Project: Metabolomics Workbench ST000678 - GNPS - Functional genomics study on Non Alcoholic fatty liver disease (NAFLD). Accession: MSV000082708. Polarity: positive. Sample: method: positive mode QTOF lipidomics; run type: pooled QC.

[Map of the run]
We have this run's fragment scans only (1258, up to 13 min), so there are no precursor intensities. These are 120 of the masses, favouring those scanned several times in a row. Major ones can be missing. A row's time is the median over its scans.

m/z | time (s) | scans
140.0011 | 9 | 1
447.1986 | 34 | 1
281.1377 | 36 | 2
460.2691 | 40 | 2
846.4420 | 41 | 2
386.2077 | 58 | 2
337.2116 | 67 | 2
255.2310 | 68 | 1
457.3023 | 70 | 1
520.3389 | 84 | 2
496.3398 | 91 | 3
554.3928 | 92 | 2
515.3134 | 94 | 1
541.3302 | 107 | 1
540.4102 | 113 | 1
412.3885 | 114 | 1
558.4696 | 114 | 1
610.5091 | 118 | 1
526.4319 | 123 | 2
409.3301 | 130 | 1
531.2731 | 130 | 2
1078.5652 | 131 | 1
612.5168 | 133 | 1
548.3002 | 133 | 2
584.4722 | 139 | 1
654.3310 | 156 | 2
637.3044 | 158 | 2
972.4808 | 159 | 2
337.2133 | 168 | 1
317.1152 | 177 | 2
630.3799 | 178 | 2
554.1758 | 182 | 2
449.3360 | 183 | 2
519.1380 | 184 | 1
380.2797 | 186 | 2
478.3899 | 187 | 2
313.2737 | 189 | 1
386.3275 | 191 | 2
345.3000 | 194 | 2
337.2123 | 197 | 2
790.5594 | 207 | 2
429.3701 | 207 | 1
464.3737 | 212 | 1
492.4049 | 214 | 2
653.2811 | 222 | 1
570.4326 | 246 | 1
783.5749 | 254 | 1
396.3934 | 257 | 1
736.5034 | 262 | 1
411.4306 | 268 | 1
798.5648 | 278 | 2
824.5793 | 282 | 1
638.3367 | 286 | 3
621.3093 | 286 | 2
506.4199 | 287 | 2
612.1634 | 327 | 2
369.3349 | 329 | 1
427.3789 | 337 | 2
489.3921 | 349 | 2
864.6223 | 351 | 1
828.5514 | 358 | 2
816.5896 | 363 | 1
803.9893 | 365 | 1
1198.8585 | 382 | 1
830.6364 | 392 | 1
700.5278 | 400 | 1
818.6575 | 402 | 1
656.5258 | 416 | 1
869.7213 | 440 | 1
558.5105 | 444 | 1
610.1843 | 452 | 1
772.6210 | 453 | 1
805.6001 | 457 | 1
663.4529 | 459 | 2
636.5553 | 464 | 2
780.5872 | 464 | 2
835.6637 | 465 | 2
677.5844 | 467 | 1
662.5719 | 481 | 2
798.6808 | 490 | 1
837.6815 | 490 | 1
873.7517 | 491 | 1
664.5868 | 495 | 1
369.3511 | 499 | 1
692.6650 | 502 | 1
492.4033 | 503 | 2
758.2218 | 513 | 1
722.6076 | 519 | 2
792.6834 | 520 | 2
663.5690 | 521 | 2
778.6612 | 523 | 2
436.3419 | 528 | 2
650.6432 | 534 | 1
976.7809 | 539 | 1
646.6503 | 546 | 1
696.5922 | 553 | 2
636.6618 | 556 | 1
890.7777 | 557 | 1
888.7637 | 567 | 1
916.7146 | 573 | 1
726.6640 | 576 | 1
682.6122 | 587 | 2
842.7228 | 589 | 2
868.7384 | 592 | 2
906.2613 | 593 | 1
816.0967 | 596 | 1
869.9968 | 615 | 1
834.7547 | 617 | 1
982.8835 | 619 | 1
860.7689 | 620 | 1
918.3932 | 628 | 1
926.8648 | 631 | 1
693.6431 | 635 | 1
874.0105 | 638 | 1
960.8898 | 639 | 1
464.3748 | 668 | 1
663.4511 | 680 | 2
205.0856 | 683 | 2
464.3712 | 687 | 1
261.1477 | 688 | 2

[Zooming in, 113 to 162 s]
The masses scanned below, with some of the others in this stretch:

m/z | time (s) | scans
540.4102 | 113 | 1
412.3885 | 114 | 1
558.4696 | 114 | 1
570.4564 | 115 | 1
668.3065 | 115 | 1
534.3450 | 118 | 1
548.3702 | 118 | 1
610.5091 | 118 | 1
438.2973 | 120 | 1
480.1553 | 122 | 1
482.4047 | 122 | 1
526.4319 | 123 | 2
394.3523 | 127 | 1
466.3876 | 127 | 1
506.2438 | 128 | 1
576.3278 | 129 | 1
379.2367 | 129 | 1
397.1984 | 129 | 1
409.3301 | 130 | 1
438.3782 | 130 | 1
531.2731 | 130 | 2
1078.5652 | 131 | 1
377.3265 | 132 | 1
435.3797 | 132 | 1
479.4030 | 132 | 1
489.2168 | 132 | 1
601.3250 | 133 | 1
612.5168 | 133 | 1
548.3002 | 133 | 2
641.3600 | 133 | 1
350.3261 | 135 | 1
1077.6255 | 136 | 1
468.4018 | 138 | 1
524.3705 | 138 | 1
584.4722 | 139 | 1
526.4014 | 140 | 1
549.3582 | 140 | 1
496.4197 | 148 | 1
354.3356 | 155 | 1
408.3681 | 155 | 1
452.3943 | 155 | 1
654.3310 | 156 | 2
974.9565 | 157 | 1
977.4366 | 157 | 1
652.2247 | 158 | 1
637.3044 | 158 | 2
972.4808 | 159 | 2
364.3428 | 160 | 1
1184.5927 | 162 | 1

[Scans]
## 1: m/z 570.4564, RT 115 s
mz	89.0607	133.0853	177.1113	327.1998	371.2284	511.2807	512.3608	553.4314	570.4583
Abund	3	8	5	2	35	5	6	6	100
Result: C29H64NO9+; most likely C29H60O9 as [M+NH4]+. No structure assigned.
Ranked candidates for C29H60O9 [M+NH4]+:
- CCCCCCCCCCCC(C)OCCOCCOCCOCCOCCOCCOCCOCCO (0.23)
- CCCCCCCCCCCCCOCCOCCOCCOCCOCCOCCOCCOCCO (0.06)
- CCCCCCC(CCCCCC)OCCOCCOCCOCCOCCOCCOCCOCCO (in silico) (0.03)
- something else (0.68)
Assigned peaks:
- 570.4583 precursor
- 553.4314 C29H61O9+
- 371.2284 C16H35O9+
- 327.1998 C14H31O8+
- 177.1113 C8H17O4+
- 133.0853 C6H13O3+

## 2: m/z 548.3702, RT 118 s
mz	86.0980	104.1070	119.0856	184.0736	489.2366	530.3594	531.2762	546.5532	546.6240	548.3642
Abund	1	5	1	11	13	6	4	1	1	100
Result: Lipid: LPC 20:2 (C28H54NO7P, [M+H]+).
Assigned peaks:
- 548.3642 precursor
- 530.3594 C28H53NO6P+
- 184.0736 C5H15NO4P+
- 119.0856 C9H11+
- 104.1070 C5H14NO+

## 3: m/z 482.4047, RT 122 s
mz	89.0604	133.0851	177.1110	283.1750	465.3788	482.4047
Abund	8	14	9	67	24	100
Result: C25H56NO7+; most likely C25H52O7 as [M+NH4]+. No structure assigned.
Ranked candidates for C25H52O7 [M+NH4]+:
- CCCCCCCCCCCCCOCCOCCOCCOCCOCCOCCO (0.22)
- CCCCCCCCCCCC(C)OCCOCCOCCOCCOCCOCCO (in silico) (0.10)
- something else (0.68)
Assigned peaks:
- 482.4047 precursor
- 465.3788 C25H53O7+
- 283.1750 C12H27O7+

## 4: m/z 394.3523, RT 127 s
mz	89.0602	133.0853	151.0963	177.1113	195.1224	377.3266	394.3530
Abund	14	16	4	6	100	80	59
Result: C21H48NO5+; most likely C21H44O5 as [M+NH4]+. No structure assigned.
Ranked candidates for C21H44O5 [M+NH4]+:
- 2-[2-[2-(2-tridecoxyethoxy)ethoxy]ethoxy]ethanol, CCCCCCCCCCCCCOCCOCCOCCOCCO (0.26)
- 2-[2-[2-[2-(11-methyldodecoxy)ethoxy]ethoxy]ethoxy]ethanol, CC(C)CCCCCCCCCCOCCOCCOCCOCCO (0.03)
- something else (0.71)
Assigned peaks:
- 394.3530 precursor
- 377.3266 C21H45O5+
- 195.1224 C8H19O5+
- 151.0963 C6H15O4+

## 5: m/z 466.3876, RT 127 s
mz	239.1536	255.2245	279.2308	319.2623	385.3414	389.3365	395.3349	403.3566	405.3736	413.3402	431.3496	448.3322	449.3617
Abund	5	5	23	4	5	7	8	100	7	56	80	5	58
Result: Ion formula C28H52NO4+; adduct and structure open.
Assigned peaks:
- 449.3617 C28H49O4+
- 431.3496 C28H47O3+
- 413.3402 C28H45O2+
- 405.3736 C27H49O2+
- 403.3566 C27H47O2+
- 319.2623 C21H35O2+
- 279.2308 C18H31O2+

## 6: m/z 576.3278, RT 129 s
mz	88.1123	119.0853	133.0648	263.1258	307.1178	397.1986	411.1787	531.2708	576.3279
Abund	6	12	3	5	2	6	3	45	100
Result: Mass differences fit C2H7N to 531.2708. Fragments with one fitting formula: 119.0853 C9H11+, 88.1123 C5H14N+. Tentative formulas, best first: C26H52NNaO9P+ 0.14.

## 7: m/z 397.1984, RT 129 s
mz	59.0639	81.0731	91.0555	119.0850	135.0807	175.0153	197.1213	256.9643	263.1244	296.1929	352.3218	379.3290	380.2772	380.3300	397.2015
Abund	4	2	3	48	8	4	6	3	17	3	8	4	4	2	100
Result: Fragments with one fitting formula: 135.0807 C9H11O+, 119.0850 C9H11+.

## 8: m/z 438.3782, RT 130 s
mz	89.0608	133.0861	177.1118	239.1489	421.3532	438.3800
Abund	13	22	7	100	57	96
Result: C23H52NO6+; most likely C23H48O6 as [M+NH4]+. No structure assigned.
Ranked candidates for C23H48O6 [M+NH4]+:
- 2-[2-[2-[2-(2-tridecoxyethoxy)ethoxy]ethoxy]ethoxy]ethanol, CCCCCCCCCCCCCOCCOCCOCCOCCOCCO (0.20)
- CCCCCCCCCCCC(C)OCCOCCOCCOCCOCCO (in silico) (0.08)
- CC(C)CC(C)CCCC(C)CCOCCOCCOCCOCCOCCO (0.03)
- something else (0.69)
Assigned peaks:
- 438.3800 precursor
- 421.3532 C23H49O6+
- 239.1489 C10H23O6+

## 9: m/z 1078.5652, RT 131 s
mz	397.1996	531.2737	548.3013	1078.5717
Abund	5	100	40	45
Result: Tentative composition C66H80NO12+. This ion alone may not settle the call. Much of the strong signal is not assigned to this ion.

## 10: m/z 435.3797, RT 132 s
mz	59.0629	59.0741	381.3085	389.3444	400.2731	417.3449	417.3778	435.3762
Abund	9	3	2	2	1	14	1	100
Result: Tentative composition C23H51N2O5+. This ion alone may not settle the call.

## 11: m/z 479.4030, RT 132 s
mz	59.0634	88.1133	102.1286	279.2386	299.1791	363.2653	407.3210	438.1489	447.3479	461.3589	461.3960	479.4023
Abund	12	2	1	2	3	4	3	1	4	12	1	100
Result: Tentative composition C25H55N2O6+. This ion alone may not settle the call.

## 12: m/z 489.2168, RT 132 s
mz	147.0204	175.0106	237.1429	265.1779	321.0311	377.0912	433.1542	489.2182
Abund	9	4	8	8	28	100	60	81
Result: Tentative composition C23H39O7P2+. This ion alone may not settle the call.
Assigned peaks:
- 489.2182 precursor
- 433.1542 C19H31O7P2+
- 377.0912 C15H23O7P2+
- 147.0204 C5H8O3P+

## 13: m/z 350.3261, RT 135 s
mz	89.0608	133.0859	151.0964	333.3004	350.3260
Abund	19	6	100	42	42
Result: [M+NH4]+ of C19H40O4; a weak lead is 2-[2-(2-tridecoxyethoxy)ethoxy]ethanol, CCCCCCCCCCCCCOCCOCCOCCO or something close to it.
Assigned peaks:
- 350.3260 precursor
- 333.3004 C19H41O4+
- 151.0964 C6H15O4+

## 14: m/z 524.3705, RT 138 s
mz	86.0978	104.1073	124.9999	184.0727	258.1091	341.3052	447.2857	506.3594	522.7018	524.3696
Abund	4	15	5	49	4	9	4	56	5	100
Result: Fragments are those of a lysophosphatidylcholine. Mass fits LPC 18:0, C26H54NO7P, as [M+H]+.
Assigned peaks:
- 524.3696 precursor
- 506.3594 C26H53NO6P+
- 447.2857 C23H44O6P+
- 341.3052 C21H41O3+
- 258.1091 C8H21NO6P+
- 184.0727 C5H15NO4P+
- 124.9999 C2H6O4P+
- 104.1073 C5H14NO+

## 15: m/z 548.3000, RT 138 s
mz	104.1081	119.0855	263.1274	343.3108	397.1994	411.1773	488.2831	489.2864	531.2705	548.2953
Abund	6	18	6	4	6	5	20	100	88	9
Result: Tentative composition C33H42NO6+. A better scan would help confirm this.
Assigned peaks:
- 548.2953 precursor
- 531.2705 C33H39O6+
- 489.2864 C31H39NO4+•
- 397.1994 C24H29O5+
- 263.1274 C15H19O4+
- 119.0855 C9H11+

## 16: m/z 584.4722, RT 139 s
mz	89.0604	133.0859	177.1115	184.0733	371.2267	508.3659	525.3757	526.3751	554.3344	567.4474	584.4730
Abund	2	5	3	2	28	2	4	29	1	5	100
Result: Ion formula C30H66NO9+; adduct and structure open.
Assigned peaks:
- 584.4730 precursor
- 567.4474 C30H63O9+
- 371.2267 C16H35O9+
- 177.1115 C8H17O4+
- 133.0859 C6H13O3+
- 89.0604 C4H9O2+

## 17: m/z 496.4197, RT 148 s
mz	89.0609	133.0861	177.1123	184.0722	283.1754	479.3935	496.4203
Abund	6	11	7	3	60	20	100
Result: C26H58NO7+; most likely C26H54O7 as [M+NH4]+. No structure assigned.
Assigned peaks:
- 496.4203 precursor
- 479.3935 C26H55O7+
- 283.1754 C12H27O7+

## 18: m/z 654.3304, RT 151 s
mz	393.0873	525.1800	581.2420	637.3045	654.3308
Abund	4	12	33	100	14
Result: [M+NH4]+ of C33H50O8P2; best candidate, uncertain: CC(C)(C)c1ccc(OP2(=O)OCC3(CO2)COP(=O)(Oc2ccc(C(C)(C)C)cc2C(C)(C)C)OC3)c(C(C)(C)C)c1.
Ranked candidates for C33H50O8P2 [M+NH4]+:
- CC(C)(C)c1ccc(OP2(=O)OCC3(CO2)COP(=O)(Oc2ccc(C(C)(C)C)cc2C(C)(C)C)OC3)c(C(C)(C)C)c1 (0.63)
- something else (0.37)
Assigned peaks:
- 654.3308 precursor
- 637.3045 C33H51O8P2+
- 581.2420 C29H43O8P2+
- 525.1800 C25H35O8P2+
- 393.0873 C15H23O8P2+

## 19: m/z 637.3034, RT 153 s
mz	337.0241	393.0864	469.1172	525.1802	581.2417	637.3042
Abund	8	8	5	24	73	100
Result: Elutes with scan 18, and the two masses fit one molecule, C33H50O8P2, as [M+NH4]+ there and [M+H]+ here. The ion is then C33H51O8P2+.
Assigned peaks:
- 637.3042 precursor
- 581.2417 C29H43O8P2+
- 525.1802 C25H35O8P2+
- 469.1172 C21H27O8P2+
- 393.0864 C15H23O8P2+

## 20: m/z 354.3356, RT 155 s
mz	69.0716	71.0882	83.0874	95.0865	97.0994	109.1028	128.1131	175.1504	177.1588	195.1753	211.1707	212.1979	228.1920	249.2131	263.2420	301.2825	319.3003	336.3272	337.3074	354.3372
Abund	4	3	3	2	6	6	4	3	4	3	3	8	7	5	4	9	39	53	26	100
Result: Ion formula C22H44NO2+; adduct and structure open. A better scan would help confirm this.
Assigned peaks:
- 354.3372 precursor
- 336.3272 C22H42NO+
- 319.3003 C22H39O+
- 195.1753 C13H23O+

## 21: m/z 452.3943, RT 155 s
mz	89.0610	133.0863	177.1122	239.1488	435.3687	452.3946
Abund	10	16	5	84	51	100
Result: C24H54NO6+; most likely C24H50O6 as [M+NH4]+. No structure assigned.
Ranked candidates for C24H50O6 [M+NH4]+:
- CCCCCCCCCCCCCCOCCOCCOCCOCCOCCO (0.43)
- CCCCCCCCCCCCC(C)OCCOCCOCCOCCOCCO (in silico) (0.05)
- something else (0.52)
Assigned peaks:
- 452.3946 precursor
- 435.3687 C24H51O6+
- 239.1488 C10H23O6+

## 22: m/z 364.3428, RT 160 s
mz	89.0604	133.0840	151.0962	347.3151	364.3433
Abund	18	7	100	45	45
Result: Likely 2-[2-(2-tetradecoxyethoxy)ethoxy]ethanol, CCCCCCCCCCCCCCOCCOCCOCCO or a close isomer (C20H42O4, [M+NH4]+).
Assigned peaks:
- 364.3433 precursor
- 347.3151 C20H43O4+
- 151.0962 C6H15O4+

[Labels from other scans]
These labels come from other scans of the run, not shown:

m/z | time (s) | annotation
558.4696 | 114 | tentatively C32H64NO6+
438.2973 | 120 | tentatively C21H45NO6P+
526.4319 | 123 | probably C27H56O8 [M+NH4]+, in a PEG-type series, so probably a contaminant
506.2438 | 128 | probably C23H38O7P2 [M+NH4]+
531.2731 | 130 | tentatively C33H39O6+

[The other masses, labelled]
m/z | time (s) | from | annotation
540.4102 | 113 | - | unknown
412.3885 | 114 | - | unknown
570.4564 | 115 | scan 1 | probably C29H60O9 [M+NH4]+, in a PEG-type series, so probably a contaminant
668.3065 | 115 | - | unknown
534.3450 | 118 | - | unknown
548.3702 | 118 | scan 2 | LPC 20:2, C28H54NO7P [M+H]+
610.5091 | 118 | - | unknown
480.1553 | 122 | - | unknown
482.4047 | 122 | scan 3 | probably C25H52O7 [M+NH4]+, in a PEG-type series, so probably a contaminant
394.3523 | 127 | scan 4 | probably C21H44O5 [M+NH4]+, in a PEG-type series, so probably a contaminant
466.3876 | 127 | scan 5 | C28H52NO4+
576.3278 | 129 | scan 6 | unknown
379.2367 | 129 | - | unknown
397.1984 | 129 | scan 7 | unknown
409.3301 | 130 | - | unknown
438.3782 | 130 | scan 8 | probably C23H48O6 [M+NH4]+, in a PEG-type series, so probably a contaminant
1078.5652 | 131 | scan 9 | tentatively C66H80NO12+ (the spectrum may be mixed)
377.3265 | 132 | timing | probably [M+H]+ of the molecule that gives 394.3523 (C21H44O5), in a PEG-type series, so probably a contaminant
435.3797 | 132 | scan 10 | tentatively C23H51N2O5+
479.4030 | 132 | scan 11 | tentatively C25H55N2O6+
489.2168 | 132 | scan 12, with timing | probably [M+H]+ of the molecule that gives 506.2438 (C23H38O7P2)
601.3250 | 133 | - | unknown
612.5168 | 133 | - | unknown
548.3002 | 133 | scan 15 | tentatively C33H42NO6+
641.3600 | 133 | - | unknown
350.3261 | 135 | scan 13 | tentatively 2-[2-(2-tridecoxyethoxy)ethoxy]ethanol or an isomer, C19H40O4 [M+NH4]+, usually a lab contaminant
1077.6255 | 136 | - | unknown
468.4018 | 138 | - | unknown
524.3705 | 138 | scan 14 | LPC 18:0, C26H54NO7P [M+H]+
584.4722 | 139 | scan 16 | C30H66NO9+
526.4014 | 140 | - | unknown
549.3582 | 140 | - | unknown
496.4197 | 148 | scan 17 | probably C26H54O7 [M+NH4]+
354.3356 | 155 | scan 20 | probably C22H44NO2+
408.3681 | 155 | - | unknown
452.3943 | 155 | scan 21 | probably C24H50O6 [M+NH4]+
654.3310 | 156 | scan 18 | tentatively CC(C)(C)c1ccc(OP2(=O)OCC3(CO2)COP(=O)(Oc2ccc(C(C)(C)C)cc2C(C)(C)C)OC3)c(C(C)(C)C)c1, C33H50O8P2 [M+NH4]+, usually a lab contaminant
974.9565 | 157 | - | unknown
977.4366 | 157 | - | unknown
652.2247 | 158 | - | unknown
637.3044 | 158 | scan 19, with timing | probably [M+H]+ of the molecule that gives 654.3310 (C33H50O8P2), usually a lab contaminant
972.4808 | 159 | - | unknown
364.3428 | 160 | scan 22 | likely 2-[2-(2-tetradecoxyethoxy)ethoxy]ethanol or an isomer, C20H42O4 [M+NH4]+, usually a lab contaminant
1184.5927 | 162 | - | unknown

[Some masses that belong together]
- At 127 s, 2 masses probably come from one molecule, C21H44O5, in a PEG-type series, so probably a contaminant: 394.3523 [M+NH4]+ and 377.3265 [M+H]+.
- At 128 s, 2 masses probably come from one molecule, C23H38O7P2: 506.2438 [M+NH4]+ and 489.2168 [M+H]+.
- At 156 s, 2 masses probably come from one molecule, tentatively CC(C)(C)c1ccc(OP2(=O)OCC3(CO2)COP(=O)(Oc2ccc(C(C)(C)C)cc2C(C)(C)C)OC3)c(C(C)(C)C)c1 (C33H50O8P2), usually a lab contaminant: 654.3310 [M+NH4]+ and 637.3044 [M+H]+.